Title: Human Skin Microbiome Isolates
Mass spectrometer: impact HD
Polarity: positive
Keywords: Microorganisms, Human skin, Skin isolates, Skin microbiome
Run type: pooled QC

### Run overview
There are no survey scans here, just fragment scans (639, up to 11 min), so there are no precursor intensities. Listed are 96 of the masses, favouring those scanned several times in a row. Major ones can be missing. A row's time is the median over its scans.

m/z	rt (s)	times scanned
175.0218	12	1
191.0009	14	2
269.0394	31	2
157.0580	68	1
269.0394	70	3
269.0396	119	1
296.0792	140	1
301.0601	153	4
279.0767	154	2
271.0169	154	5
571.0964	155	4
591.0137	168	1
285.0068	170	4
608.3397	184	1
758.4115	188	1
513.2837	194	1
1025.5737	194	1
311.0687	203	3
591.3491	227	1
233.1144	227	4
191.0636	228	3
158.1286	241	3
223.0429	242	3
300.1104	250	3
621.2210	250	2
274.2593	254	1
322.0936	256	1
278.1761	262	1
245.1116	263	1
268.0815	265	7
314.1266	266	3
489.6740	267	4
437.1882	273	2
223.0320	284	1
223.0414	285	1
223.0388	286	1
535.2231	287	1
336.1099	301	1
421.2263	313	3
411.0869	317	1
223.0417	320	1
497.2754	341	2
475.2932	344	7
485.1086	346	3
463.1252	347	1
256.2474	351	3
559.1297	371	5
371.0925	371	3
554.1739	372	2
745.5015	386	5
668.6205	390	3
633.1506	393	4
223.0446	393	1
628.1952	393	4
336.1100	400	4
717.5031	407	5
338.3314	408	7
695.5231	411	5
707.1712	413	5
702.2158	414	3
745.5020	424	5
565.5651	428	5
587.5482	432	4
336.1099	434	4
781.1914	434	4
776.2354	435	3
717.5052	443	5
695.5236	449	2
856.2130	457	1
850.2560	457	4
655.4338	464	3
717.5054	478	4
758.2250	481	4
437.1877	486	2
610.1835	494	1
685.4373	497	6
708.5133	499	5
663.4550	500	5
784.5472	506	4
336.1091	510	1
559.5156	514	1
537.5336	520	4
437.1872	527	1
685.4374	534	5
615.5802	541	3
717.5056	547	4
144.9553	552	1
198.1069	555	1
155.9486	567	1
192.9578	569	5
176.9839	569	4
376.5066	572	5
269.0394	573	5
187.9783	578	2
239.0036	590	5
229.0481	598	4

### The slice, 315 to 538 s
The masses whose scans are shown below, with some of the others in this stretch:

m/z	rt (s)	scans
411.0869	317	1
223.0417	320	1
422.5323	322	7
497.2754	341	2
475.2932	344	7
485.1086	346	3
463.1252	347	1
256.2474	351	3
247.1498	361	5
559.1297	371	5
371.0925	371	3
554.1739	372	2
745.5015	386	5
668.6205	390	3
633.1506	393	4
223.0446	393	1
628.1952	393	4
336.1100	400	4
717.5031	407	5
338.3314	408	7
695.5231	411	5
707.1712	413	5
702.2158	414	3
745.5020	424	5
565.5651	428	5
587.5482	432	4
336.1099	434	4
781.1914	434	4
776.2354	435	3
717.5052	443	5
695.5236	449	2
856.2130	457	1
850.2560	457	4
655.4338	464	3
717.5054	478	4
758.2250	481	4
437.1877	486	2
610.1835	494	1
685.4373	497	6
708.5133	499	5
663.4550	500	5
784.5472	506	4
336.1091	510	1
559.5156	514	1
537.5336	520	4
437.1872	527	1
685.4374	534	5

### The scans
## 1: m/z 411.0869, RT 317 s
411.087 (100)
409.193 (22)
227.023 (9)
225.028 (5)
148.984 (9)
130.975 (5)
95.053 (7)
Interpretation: Reads as inorganic or metal-containing ion. This scan alone may not settle the call. (p = 0.78)

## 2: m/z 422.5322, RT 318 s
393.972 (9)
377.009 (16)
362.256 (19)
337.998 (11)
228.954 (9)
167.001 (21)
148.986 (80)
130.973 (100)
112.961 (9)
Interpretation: Reads as inorganic or metal-containing ion. (p = 0.80)

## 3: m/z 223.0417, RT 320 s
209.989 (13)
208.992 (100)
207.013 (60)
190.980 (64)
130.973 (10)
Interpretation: Reads as iron adduct ion (FeC7H18NOCl+). (p = 0.59)

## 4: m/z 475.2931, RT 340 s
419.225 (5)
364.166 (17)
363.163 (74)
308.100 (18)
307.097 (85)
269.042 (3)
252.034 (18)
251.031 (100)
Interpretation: Best ion formula, uncertain: C26H35N8O+. Another ion of the same compound would help confirm this. Much of the strong signal is not assigned to this ion.

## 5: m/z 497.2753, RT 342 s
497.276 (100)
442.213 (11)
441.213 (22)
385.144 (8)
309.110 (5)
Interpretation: Best ion formula, uncertain: C26H34N8NaO+. This scan alone may not settle the call. (p = 0.78).
Peak formulas, by exact mass:
309.110 C18H14N4Na+ (C8H20N4O lost)
441.213 C22H26N8NaO+ (C4H8 lost)
497.276 C26H34N8NaO+ precursor

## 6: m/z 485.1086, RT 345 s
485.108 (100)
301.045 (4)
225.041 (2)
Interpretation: Reads as siloxane background ion. (p = 0.95)

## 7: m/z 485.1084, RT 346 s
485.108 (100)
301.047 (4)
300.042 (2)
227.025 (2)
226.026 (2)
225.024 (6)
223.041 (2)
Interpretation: Reads as siloxane background ion. This scan alone may not settle the call. (p = 0.93)

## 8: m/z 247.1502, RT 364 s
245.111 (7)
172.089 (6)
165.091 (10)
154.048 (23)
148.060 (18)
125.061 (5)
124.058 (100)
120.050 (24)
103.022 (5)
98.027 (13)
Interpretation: No confident formula. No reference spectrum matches.

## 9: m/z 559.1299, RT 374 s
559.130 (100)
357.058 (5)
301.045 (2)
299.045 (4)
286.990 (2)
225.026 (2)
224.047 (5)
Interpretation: Best ion formula, uncertain: C26H25ClN6NaO3S+. This scan alone may not settle the call. (p = 0.69).
Possible structures for C26H25ClN6O3S [M+Na]+ (probability):
N#CCCN(C1CCCC1)S(=O)(=O)c1ccc(Nc2ncc3c(n2)-c2ccc(Cl)cc2NC(=O)C3)cc1, p=0.08
[C-]#[N+]CCN(C1CCCC1)S(=O)(=O)c1ccc(Nc2ncc3c(n2)-c2ccc(Cl)cc2NC(=O)C3)cc1, p=0.03
none of these, p=0.89

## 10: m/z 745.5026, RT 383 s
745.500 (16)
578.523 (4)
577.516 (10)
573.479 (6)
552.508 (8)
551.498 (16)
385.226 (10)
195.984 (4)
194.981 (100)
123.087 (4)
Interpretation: Best ion formula, uncertain: C40H74O10P+. This spectrum alone may not be enough to confirm it. Much of the strong signal is not assigned to this ion.

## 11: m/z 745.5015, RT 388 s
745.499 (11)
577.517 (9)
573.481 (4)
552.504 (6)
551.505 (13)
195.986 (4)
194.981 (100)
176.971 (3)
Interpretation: Best ion formula, uncertain: C38H75NaO10P+.

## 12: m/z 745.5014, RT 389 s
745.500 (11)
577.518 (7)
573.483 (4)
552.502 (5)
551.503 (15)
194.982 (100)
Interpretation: Best ion formula, uncertain: C38H75NaO10P+.
Peak formulas, by exact mass:
551.503 C35H67O4+ (C3H8NaO6P lost)
745.500 C38H75NaO10P+ precursor

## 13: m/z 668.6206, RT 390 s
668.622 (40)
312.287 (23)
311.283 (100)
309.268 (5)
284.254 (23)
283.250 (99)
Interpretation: Best ion formula, uncertain: C41H82NO5+. This scan alone may not settle the call. (p = 0.75)

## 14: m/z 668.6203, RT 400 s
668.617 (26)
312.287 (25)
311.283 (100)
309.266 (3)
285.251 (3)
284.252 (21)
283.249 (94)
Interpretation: Best ion formula, uncertain: C41H82NO5+. This scan alone may not settle the call.

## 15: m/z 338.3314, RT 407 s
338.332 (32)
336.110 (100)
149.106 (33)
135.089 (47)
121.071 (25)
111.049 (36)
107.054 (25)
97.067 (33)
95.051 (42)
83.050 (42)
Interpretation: No confident formula. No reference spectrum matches.

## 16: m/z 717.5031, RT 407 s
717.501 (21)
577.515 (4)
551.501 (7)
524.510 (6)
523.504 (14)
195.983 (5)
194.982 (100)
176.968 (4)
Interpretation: Best ion formula, uncertain: C37H75NaO9P+.
Peak formulas, by exact mass:
551.501 C33H68NaO4+ (C4H7O5P lost)
717.501 C37H75NaO9P+ precursor

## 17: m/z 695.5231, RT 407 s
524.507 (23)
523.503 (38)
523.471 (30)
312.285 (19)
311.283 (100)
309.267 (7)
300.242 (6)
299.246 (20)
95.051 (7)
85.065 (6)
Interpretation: Best ion formula, uncertain: C37H76O9P+. Much of the strong signal is not assigned to this ion.

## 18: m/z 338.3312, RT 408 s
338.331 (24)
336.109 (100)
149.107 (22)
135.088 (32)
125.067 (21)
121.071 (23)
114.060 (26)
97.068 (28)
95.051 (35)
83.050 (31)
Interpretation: No confident formula. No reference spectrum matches.

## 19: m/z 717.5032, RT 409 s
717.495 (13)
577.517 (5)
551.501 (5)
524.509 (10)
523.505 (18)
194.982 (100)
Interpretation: Best ion formula, uncertain: C37H75NaO9P+.
Peak formulas, by exact mass:
551.501 C33H68NaO4+ (C4H7O5P lost)
577.517 C35H70NaO4+ (C2H5O5P lost)

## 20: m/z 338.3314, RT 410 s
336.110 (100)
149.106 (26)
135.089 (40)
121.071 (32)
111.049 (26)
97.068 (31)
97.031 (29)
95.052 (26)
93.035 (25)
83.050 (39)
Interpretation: Small ions: 83.050 C5H7O+. No confident formula. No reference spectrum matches.

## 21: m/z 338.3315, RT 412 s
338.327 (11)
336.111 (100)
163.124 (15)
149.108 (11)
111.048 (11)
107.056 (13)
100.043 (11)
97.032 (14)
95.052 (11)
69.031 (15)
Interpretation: No confident formula. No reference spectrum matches.

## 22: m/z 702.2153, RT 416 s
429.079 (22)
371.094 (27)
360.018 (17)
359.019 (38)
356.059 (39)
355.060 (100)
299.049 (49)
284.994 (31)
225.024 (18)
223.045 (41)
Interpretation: Ranked ion formulas (unconfirmed): C32H36N3O15+, score 0.16. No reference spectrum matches.

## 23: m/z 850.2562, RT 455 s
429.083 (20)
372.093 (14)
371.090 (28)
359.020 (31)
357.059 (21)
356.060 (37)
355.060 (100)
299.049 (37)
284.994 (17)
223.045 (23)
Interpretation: Best ion formula, uncertain: C42H44NO18+. Another ion of the same compound would help confirm this. (p = 0.82).
Peak formulas, by exact mass:
223.045 C7H11O8+
356.060 C14H14NO10+
371.090 C23H15O5+
372.093 C15H18NO10+
429.083 C21H17O10+

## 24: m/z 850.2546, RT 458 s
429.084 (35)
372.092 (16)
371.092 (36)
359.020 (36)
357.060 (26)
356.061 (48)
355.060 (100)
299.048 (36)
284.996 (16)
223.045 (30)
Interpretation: Best ion formula, uncertain: C42H44NO18+. Another ion of the same compound would help confirm this. (p = 0.77).
Peak formulas, by exact mass:
223.045 C7H11O8+
284.996 C6H7NO12+•
357.060 C18H13O8+
371.092 C23H15O5+
429.084 C24H15NO7+•

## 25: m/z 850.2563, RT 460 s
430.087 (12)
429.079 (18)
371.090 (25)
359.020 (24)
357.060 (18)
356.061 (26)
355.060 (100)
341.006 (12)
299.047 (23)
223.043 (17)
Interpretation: Best ion formula, uncertain: C42H44NO18+. Another ion of the same compound would help confirm this. (p = 0.77).
Peak formulas, by exact mass:
357.060 C18H13O8+

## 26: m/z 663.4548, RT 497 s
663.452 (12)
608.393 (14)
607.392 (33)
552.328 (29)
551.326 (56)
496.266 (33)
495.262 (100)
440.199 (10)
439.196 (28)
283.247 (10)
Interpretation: Composition C42H64O4P+; not identified further. This scan alone may not settle the call.

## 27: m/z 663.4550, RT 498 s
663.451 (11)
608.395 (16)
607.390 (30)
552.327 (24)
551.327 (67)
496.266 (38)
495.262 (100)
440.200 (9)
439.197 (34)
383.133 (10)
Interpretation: Composition C42H64O4P+; not identified further. This scan alone may not settle the call.

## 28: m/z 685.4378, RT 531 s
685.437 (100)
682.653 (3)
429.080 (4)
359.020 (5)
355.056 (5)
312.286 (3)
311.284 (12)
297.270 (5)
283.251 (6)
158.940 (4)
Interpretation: Best ion formula, uncertain: C42H63NaO4P+. Another ion of the same compound would help confirm this.

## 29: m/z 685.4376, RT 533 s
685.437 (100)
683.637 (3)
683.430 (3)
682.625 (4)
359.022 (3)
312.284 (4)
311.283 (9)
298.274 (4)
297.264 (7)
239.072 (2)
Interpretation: Composition C42H63NaO4P+; not identified further. Another ion of the same compound would help confirm this.

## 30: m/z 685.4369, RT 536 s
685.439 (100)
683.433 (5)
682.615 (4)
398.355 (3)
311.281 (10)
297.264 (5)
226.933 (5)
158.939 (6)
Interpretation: Composition C42H63NaO4P+; not identified further. Another ion of the same compound would help confirm this.

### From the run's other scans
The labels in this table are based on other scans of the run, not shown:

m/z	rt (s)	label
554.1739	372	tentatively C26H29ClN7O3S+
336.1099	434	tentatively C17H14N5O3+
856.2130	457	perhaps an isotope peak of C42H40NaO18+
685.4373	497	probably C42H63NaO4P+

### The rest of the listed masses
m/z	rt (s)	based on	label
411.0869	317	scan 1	probably an inorganic or metal-containing ion
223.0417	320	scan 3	probably an iron adduct ion
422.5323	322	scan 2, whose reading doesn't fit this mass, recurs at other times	unknown (perhaps background, or a peak's tail)
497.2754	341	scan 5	tentatively C26H34N8NaO+
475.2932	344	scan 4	tentatively C26H35N8O+ (the spectrum may be mixed)
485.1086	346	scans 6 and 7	probably a siloxane background ion
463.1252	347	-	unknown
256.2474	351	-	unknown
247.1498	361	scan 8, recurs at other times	unknown (perhaps background, or a peak's tail)
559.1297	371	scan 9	tentatively C26H25ClN6NaO3S+
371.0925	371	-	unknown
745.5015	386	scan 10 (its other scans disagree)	tentatively C40H74O10P+ (the spectrum may be mixed)
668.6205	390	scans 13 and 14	tentatively C41H82NO5+
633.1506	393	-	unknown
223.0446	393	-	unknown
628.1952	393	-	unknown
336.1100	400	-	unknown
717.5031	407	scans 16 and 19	tentatively C37H75NaO9P+
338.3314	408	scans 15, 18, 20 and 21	unknown
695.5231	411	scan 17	tentatively C37H76O9P+ (the spectrum may be mixed)
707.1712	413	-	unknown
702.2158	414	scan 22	unknown
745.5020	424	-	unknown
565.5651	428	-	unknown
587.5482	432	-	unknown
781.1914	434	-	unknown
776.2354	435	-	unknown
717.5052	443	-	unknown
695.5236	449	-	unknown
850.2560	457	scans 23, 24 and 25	tentatively C42H44NO18+
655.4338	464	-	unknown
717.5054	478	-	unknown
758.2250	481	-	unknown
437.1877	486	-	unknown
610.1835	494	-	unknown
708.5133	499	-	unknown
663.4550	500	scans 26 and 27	probably C42H64O4P+
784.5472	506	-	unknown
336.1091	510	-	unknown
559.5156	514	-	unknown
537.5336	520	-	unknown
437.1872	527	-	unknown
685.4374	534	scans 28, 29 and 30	tentatively C42H63NaO4P+